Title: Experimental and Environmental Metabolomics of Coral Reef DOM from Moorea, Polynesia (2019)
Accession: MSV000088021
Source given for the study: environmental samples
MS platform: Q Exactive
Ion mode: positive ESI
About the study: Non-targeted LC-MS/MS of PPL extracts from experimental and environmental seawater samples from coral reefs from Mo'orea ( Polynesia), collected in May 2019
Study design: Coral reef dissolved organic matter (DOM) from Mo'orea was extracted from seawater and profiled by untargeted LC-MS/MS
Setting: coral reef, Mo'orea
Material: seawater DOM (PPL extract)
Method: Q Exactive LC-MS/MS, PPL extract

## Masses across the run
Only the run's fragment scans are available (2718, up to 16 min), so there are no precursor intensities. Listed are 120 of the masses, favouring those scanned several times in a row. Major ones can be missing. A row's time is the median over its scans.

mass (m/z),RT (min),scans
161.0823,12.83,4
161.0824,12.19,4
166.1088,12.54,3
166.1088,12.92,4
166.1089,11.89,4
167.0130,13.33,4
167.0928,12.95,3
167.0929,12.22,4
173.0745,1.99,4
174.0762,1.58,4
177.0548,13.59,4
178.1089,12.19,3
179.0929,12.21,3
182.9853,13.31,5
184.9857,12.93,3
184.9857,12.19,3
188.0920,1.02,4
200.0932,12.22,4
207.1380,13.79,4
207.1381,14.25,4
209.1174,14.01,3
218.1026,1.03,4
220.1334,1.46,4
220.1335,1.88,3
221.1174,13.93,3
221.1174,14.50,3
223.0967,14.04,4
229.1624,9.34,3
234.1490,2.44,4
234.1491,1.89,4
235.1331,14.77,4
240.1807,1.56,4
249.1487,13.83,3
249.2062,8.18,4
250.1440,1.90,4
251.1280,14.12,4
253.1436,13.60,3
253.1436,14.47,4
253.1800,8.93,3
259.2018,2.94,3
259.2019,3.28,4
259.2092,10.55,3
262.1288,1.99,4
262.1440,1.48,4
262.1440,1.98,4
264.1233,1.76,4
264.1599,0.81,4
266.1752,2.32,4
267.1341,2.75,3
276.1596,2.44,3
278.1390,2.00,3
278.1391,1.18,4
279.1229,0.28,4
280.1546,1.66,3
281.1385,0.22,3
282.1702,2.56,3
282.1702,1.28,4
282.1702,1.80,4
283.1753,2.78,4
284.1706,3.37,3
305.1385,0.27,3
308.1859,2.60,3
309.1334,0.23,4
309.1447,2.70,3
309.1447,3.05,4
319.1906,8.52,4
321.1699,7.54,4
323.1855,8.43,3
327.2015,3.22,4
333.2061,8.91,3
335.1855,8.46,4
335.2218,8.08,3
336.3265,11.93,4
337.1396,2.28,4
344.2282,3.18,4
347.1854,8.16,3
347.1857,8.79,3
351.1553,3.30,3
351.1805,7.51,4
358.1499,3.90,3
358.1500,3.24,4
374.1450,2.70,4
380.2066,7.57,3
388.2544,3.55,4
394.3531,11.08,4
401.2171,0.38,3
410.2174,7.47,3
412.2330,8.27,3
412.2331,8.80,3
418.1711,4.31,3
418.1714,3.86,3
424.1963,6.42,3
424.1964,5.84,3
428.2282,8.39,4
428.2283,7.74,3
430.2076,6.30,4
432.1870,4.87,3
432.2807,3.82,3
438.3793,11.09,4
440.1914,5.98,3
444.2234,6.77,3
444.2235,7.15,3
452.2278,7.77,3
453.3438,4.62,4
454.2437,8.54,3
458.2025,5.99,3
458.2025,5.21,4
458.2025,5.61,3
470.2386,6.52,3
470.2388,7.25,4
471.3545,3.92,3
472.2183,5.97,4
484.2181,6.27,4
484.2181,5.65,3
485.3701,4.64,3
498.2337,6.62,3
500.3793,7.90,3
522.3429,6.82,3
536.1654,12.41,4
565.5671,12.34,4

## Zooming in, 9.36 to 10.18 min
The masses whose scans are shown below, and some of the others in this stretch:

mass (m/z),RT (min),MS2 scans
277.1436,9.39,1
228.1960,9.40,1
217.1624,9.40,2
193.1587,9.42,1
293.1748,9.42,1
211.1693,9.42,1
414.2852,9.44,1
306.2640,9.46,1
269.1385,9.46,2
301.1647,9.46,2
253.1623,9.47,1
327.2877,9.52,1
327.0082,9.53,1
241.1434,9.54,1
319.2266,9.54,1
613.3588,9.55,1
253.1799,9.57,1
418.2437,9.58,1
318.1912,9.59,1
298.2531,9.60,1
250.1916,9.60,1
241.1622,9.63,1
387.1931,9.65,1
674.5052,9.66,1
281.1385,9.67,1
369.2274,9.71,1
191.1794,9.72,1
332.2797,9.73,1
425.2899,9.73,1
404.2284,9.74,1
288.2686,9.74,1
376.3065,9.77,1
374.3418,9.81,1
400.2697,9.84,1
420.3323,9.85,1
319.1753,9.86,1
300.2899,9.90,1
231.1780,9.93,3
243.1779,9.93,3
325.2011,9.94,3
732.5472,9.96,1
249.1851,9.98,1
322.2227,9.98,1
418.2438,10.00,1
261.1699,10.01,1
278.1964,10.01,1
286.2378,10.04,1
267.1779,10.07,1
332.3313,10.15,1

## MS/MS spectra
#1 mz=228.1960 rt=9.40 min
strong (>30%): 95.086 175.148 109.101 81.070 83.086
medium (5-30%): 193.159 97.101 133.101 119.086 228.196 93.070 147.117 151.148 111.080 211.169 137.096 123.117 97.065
Ion formula C13H26NO2+; adduct and structure open. Estimated probability 1.00. Likely class: Fatty Acyls.
Peaks:
81.070 C6H9+
83.086 C6H11+
93.070 C7H9+
95.086 C7H11+
97.065 C6H9O+
97.101 C7H13+
109.101 C8H13+
111.080 C7H11O+
119.086 C9H11+
123.117 C9H15+
133.101 C10H13+
147.117 C11H15+
151.148 C11H19+ (C2H7NO2 lost)
175.148 C13H19+ (2 H2O + NH3 lost)
193.159 C13H21O+ (H2O + NH3 lost)
211.169 C13H23O2+ (NH3 lost)
228.196 C13H26NO2+ precursor

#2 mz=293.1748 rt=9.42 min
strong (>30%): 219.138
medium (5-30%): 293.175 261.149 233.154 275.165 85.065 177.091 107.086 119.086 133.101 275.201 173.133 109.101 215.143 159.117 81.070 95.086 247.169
Ion formula C17H25O4+; adduct and structure open. Estimated probability 1.00.
Peaks:
81.070 C6H9+
85.065 C5H9O+
95.086 C7H11+
107.086 C8H11+
109.101 C8H13+
119.086 C9H11+
133.101 C10H13+
159.117 C12H15+
173.133 C13H17+
177.091 C11H13O2+
215.143 C15H19O+ (C2H6O3 lost)
219.138 C14H19O2+ (C3H6O2 lost)
233.154 C15H21O2+ (C2H4O2 lost)
247.169 C16H23O2+ (CH2O2 lost)
261.149 C16H21O3+ (CH4O lost)
275.165 C17H23O3+ (H2O lost)
293.175 C17H25O4+ precursor

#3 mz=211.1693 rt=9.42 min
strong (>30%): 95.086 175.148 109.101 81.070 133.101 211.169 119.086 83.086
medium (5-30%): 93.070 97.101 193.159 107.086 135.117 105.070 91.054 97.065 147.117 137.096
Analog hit: 3-hydroxylauric acid | CCCCCCCCCC(O)CC(=O)O | [M+H-H2O]+ | delta +12.0000 | +C. That gives C13H23O2+. Treat the relationship as a lead only.
Peaks:
81.070 C6H9+
83.086 C6H11+
91.054 C7H7+
93.070 C7H9+
95.086 C7H11+
97.065 C6H9O+
97.101 C7H13+
105.070 C8H9+
107.086 C8H11+
109.101 C8H13+
133.101 C10H13+
135.117 C10H15+ (C3H8O2 lost)
137.096 C9H13O+ (C4H10O lost)
147.117 C11H15+
175.148 C13H19+ (2 H2O lost)
193.159 C13H21O+ (H2O lost)
211.169 C13H23O2+ precursor

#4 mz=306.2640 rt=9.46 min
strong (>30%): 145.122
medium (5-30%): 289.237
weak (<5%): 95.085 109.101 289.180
Tentative composition C16H36NO4+. Estimated probability 0.78.
Peaks:
145.122 C8H17O2+
289.237 C16H33O4+ (NH3 lost)

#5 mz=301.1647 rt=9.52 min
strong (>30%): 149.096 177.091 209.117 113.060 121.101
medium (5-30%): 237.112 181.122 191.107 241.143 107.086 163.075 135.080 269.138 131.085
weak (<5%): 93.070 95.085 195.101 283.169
C15H25O6+; most likely C15H24O6 as [M+H]+. No structure assigned. Estimated probability 0.96.
Peaks:
93.070 C7H9+
107.086 C8H11+
113.060 C6H9O2+
121.101 C9H13+
131.085 C10H11+
135.080 C9H11O+
149.096 C10H13O+
163.075 C10H11O2+
181.122 C11H17O2+
191.107 C12H15O2+
209.117 C12H17O3+ (C3H8O3 lost)
237.112 C13H17O4+

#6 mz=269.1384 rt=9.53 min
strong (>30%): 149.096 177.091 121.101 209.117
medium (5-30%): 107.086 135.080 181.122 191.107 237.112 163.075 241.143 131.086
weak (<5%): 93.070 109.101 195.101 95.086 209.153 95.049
Ion formula C14H21O5+; adduct and structure open. Estimated probability 1.00.
Peaks:
107.086 C8H11+
121.101 C9H13+
131.086 C10H11+
135.080 C9H11O+
149.096 C10H13O+
163.075 C10H11O2+
177.091 C11H13O2+ (C3H8O3 lost)
181.122 C11H17O2+ (C3H4O3 lost)
191.107 C12H15O2+ (C2H6O3 lost)
209.117 C12H17O3+ (C2H4O2 lost)
237.112 C13H17O4+ (CH4O lost)
241.143 C13H21O4+ (CO lost)

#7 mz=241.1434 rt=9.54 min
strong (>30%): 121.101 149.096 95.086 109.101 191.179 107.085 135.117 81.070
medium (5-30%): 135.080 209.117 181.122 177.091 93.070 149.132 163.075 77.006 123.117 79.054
C13H21O4+; most likely C13H20O4 as [M+H]+. No structure assigned. Estimated probability 0.91.
Peaks:
79.054 C6H7+
81.070 C6H9+
93.070 C7H9+
95.086 C7H11+
107.085 C8H11+
109.101 C8H13+
121.101 C9H13+
123.117 C9H15+
135.080 C9H11O+
135.117 C10H15+
149.096 C10H13O+ (C3H8O3 lost)
149.132 C11H17+ (C2H4O4 lost)
163.075 C10H11O2+
177.091 C11H13O2+
181.122 C11H17O2+ (C2H4O2 lost)
209.117 C12H17O3+ (CH4O lost)

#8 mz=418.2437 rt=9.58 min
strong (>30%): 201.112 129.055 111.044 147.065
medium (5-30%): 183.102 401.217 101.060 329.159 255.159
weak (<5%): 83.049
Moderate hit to (AA-BD)2 cylic, O=C1CCCCC(=O)OCCCCOC(=O)CCCCC(=O)OCCCCO1; C20H32O8 as [M+NH4]+. The formula is firmer than the structure.
Peaks:
83.049 C5H7O+
101.060 C5H9O2+
111.044 C6H7O2+
129.055 C6H9O3+
147.065 C6H11O4+
183.102 C10H15O3+
201.112 C10H17O4+
255.159 C14H23O4+
401.217 C20H33O8+ (NH3 lost)

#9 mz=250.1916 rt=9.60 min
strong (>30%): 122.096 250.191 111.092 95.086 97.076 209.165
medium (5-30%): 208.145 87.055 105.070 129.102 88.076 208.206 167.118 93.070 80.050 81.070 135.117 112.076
Formula only (level 4): C14H23N3O, [M+H]+.
Peaks:
80.050 C5H6N+
81.070 C6H9+
87.055 C3H7N2O+
88.076 C4H10NO+
93.070 C7H9+
95.086 C7H11+
97.076 C5H9N2+
105.070 C8H9+
111.092 C6H11N2+
112.076 C6H10NO+
122.096 C8H12N+
129.102 C6H13N2O+
135.117 C10H15+
167.118 C9H15N2O+ (C5H9N lost)
208.145 C11H18N3O+ (C3H6 lost)
209.165 C12H21N2O+ (C2H3N lost)
250.191 C14H24N3O+ precursor

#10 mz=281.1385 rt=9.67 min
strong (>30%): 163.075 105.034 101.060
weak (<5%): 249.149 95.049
C15H21O5+; most likely C15H20O5 as [M+H]+. No structure assigned. Estimated probability 0.98. Likely class: Benzene and substituted derivatives.
Peaks:
101.060 C5H9O2+
105.034 C7H5O+
163.075 C10H11O2+

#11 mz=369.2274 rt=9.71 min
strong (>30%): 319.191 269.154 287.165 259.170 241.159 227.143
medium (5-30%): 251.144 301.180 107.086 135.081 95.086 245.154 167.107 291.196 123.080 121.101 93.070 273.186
C20H33O6+; most likely C20H32O6 as [M+H]+. No structure assigned. Estimated probability 0.95.
Peaks:
93.070 C7H9+
95.086 C7H11+
107.086 C8H11+
121.101 C9H13+
123.080 C8H11O+
135.081 C9H11O+
167.107 C10H15O2+
241.159 C17H21O+
251.144 C18H19O+
259.170 C17H23O2+
269.154 C18H21O2+
273.186 C18H25O2+
287.165 C18H23O3+
291.196 C18H27O3+ (C2H6O3 lost)
301.180 C19H25O3+
319.191 C19H27O4+

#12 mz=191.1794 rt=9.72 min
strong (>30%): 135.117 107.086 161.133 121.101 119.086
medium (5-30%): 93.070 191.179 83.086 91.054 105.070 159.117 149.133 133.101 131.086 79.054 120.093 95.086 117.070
Ion formula C14H23+; adduct and structure open. May be an in-source fragment. Estimated probability 1.00.
Peaks:
79.054 C6H7+
83.086 C6H11+
91.054 C7H7+
93.070 C7H9+ (C7H14 lost)
95.086 C7H11+ (C7H12 lost)
105.070 C8H9+ (C6H14 lost)
107.086 C8H11+ (C6H12 lost)
119.086 C9H11+ (C5H12 lost)
121.101 C9H13+ (C5H10 lost)
133.101 C10H13+ (C4H10 lost)
135.117 C10H15+ (C4H8 lost)
149.133 C11H17+ (C3H6 lost)
161.133 C12H17+ (C2H6 lost)
191.179 C14H23+ precursor

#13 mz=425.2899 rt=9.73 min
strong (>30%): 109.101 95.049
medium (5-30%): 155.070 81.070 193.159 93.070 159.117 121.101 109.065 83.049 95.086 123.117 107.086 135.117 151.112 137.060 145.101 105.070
Ion formula C24H41O6+; adduct and structure open. Estimated probability 1.00.
Peaks:
81.070 C6H9+
83.049 C5H7O+
93.070 C7H9+
95.049 C6H7O+
95.086 C7H11+
105.070 C8H9+
107.086 C8H11+
109.065 C7H9O+
109.101 C8H13+
121.101 C9H13+
123.117 C9H15+
135.117 C10H15+
137.060 C8H9O2+
145.101 C11H13+
151.112 C10H15O+
155.070 C8H11O3+
159.117 C12H15+
193.159 C13H21O+

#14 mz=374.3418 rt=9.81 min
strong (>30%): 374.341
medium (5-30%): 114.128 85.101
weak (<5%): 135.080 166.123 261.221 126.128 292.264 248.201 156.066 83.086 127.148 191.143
C25H44NO+; most likely C25H43NO as [M+H]+. No structure assigned. Estimated probability 0.94. Likely class: Benzene and substituted derivatives.
Peaks:
83.086 C6H11+
85.101 C6H13+
114.128 C7H16N+
126.128 C8H16N+
127.148 C9H19+
135.080 C9H11O+
166.123 C10H16NO+
191.143 C13H19O+
248.201 C16H26NO+
261.221 C18H29O+
292.264 C19H34NO+ (C6H10 lost)
374.341 C25H44NO+ precursor

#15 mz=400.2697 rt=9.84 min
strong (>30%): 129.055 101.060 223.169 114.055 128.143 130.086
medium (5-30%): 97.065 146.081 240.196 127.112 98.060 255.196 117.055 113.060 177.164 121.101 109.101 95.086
Ion formula C21H38NO6+; adduct and structure open. Estimated probability 0.95.
Peaks:
95.086 C7H11+
97.065 C6H9O+
101.060 C5H9O2+
109.101 C8H13+
113.060 C6H9O2+
117.055 C5H9O3+
121.101 C9H13+
127.112 C8H15O+
129.055 C6H9O3+
177.164 C13H21+
223.169 C14H23O2+
240.196 C14H26NO2+
255.196 C15H27O3+

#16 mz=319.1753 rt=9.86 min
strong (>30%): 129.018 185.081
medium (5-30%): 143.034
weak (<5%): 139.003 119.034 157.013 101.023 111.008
C15H27O7+; most likely C15H26O7 as [M+H]+. No structure assigned. Estimated probability 1.00. Likely class: Carboxylic acids and derivatives.
Peaks:
101.023 C4H5O3+
119.034 C4H7O4+
129.018 C5H5O4+
143.034 C6H7O4+
157.013 C6H5O5+
185.081 C9H13O4+
Ranked candidates for C15H26O7 [M+H]+:
CCCCOC(=O)CC(O)(CC(=O)OCCCC)C(=O)OC (in silico) 12%
CCCCOC(=O)CC(O)(CC(=O)OC)C(=O)OCCCC (in silico) 7%
CCCCOC(CC(=O)OC)(CC(=O)OCCC)C(=O)OC 3%
not listed 78%

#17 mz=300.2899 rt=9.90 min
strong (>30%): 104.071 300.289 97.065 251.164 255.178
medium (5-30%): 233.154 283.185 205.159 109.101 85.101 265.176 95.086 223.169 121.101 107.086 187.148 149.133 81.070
Ion formula C18H38NO2+; adduct and structure open. Estimated probability 0.99.
Peaks:
81.070 C6H9+
85.101 C6H13+
95.086 C7H11+
97.065 C6H9O+
104.071 C4H10NO2+
107.086 C8H11+
109.101 C8H13+
121.101 C9H13+
149.133 C11H17+
300.289 C18H38NO2+ precursor

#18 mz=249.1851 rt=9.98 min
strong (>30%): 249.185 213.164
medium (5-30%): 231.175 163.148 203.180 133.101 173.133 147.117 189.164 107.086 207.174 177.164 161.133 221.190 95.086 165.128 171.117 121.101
C16H25O2+; most likely C16H24O2 as [M+H]+. No structure assigned. Estimated probability 0.77.
Peaks:
95.086 C7H11+
107.086 C8H11+
121.101 C9H13+
133.101 C10H13+
147.117 C11H15+
161.133 C12H17+ (C4H8O2 lost)
163.148 C12H19+ (C4H6O2 lost)
165.128 C11H17O+ (C5H8O lost)
171.117 C13H15+
173.133 C13H17+ (C3H8O2 lost)
177.164 C13H21+ (C3H4O2 lost)
189.164 C14H21+ (C2H4O2 lost)
203.180 C15H23+ (CH2O2 lost)
207.174 C14H23O+ (C2H2O lost)
213.164 C16H21+ (2 H2O lost)
221.190 C15H25O+ (CO lost)
231.175 C16H23O+ (H2O lost)
249.185 C16H25O2+ precursor

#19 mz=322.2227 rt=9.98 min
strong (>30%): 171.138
C15H32NO6+; most likely C15H28O6 as [M+NH4]+. No structure assigned. Estimated probability 0.99.
Peaks:
171.138 C10H19O2+
Ranked candidates for C15H28O6 [M+NH4]+:
3-[2-(2-octanoyloxyethoxy)ethoxy]propanoic acid, CCCCCCCC(=O)OCCOCCOCCC(=O)O 9%
2-[2-(2-methoxy-2-oxoethoxy)ethoxy]ethyl octanoate, CCCCCCCC(=O)OCCOCCOCC(=O)OC 5%
not listed 86%

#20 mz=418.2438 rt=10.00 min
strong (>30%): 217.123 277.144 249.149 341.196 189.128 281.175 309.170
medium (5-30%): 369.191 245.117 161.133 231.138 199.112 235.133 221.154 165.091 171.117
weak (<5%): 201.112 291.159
C20H36NO8+; most likely C20H32O8 as [M+NH4]+. No structure assigned. Estimated probability 0.96.
Peaks:
161.133 C12H17+
165.091 C10H13O2+
171.117 C13H15+
189.128 C13H17O+
199.112 C14H15O+
201.112 C10H17O4+
217.123 C14H17O2+
221.154 C14H21O2+
281.175 C16H25O4+
291.159 C17H23O4+
309.170 C17H25O5+
341.196 C18H29O6+ (C2H7NO2 lost)
369.191 C19H29O7+

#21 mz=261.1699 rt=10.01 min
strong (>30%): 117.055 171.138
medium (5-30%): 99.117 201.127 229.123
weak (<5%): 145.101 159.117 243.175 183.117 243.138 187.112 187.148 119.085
C13H25O5+; most likely C13H24O5 as [M+H]+. No structure assigned. Estimated probability 1.00.
Peaks:
99.117 C7H15+
117.055 C5H9O3+
145.101 C11H13+
171.138 C10H19O2+ (C3H6O3 lost)

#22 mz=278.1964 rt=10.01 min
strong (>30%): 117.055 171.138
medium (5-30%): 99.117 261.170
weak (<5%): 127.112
Comes out with scan 21, and together they fit one molecule, C13H24O5, as [M+H]+ there and [M+NH4]+ here. That would make the ion C13H28NO5+.
Peaks:
99.117 C7H15+
117.055 C5H9O3+
127.112 C8H15O+
171.138 C10H19O2+
261.170 C13H25O5+ (NH3 lost)

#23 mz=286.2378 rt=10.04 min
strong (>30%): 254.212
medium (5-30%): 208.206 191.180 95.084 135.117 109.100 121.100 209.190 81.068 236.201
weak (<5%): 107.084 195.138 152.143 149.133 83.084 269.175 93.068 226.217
C16H32NO3+; most likely C16H31NO3 as [M+H]+. No structure assigned. Estimated probability 0.98.
Peaks:
135.117 C10H15+
149.133 C11H17+
152.143 C10H18N+
191.180 C14H23+
208.206 C14H26N+ (C2H6O3 lost)
209.190 C14H25O+ (C2H7NO2 lost)
226.217 C14H28NO+ (C2H4O2 lost)
236.201 C15H26NO+
254.212 C15H28NO2+ (CH4O lost)

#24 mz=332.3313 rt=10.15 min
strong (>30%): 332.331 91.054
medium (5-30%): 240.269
Ion formula C23H42N+; adduct and structure open. Estimated probability 1.00. Likely class: Benzene and substituted derivatives.
Peaks:
91.054 C7H7+
240.269 C16H34N+ (C7H8 lost)
332.331 C23H42N+ precursor

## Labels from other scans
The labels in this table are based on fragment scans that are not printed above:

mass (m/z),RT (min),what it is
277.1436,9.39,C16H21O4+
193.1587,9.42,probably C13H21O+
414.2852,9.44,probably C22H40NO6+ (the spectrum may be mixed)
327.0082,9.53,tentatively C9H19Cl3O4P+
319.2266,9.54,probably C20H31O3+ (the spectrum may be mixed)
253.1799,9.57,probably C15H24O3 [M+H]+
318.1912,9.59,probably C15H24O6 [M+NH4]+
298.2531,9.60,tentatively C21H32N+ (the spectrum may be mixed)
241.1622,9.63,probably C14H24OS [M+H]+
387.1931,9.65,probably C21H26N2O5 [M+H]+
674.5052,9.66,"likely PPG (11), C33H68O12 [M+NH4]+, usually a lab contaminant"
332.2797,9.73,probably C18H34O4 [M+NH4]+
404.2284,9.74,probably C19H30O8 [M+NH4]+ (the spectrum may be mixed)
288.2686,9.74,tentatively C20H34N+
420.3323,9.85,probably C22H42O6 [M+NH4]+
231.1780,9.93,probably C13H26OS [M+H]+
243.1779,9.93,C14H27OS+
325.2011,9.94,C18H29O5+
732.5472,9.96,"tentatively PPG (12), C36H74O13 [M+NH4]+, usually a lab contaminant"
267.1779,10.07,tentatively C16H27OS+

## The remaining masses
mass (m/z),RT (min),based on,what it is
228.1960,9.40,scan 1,C13H26NO2+
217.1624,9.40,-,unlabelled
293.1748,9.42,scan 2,C17H25O4+
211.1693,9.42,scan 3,C13H23O2+
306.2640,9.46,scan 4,tentatively C16H36NO4+
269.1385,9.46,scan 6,C14H21O5+
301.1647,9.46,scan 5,probably C15H24O6 [M+H]+
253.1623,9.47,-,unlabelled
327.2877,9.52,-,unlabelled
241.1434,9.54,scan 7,probably C13H20O4 [M+H]+
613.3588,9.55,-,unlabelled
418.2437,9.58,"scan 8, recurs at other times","tentatively (AA-BD)2 cylic or an isomer, C20H32O8 [M+NH4]+, usually a lab contaminant (perhaps background, or a peak's tail)"
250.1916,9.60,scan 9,probably C14H23N3O [M+H]+
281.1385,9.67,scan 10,probably C15H20O5 [M+H]+
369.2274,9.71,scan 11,probably C20H32O6 [M+H]+
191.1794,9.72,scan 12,C14H23+
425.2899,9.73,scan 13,C24H41O6+
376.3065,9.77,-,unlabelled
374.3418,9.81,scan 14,probably C25H43NO [M+H]+
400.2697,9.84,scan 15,C21H38NO6+
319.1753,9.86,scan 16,probably C15H26O7 [M+H]+
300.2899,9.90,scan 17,C18H38NO2+
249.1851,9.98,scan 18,probably C16H24O2 [M+H]+
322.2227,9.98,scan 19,probably C15H28O6 [M+NH4]+
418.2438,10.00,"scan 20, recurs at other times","probably C20H32O8 [M+NH4]+ (perhaps background, or a peak's tail)"
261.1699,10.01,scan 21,probably C13H24O5 [M+H]+
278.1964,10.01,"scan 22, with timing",probably [M+NH4]+ of the molecule that gives 261.1699 (C13H24O5)
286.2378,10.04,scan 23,probably C16H31NO3 [M+H]+
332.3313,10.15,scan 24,C23H42N+

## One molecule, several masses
- At 10.01 min, 2 masses probably come from one molecule, C13H24O5: 261.1699 [M+H]+ and 278.1964 [M+NH4]+.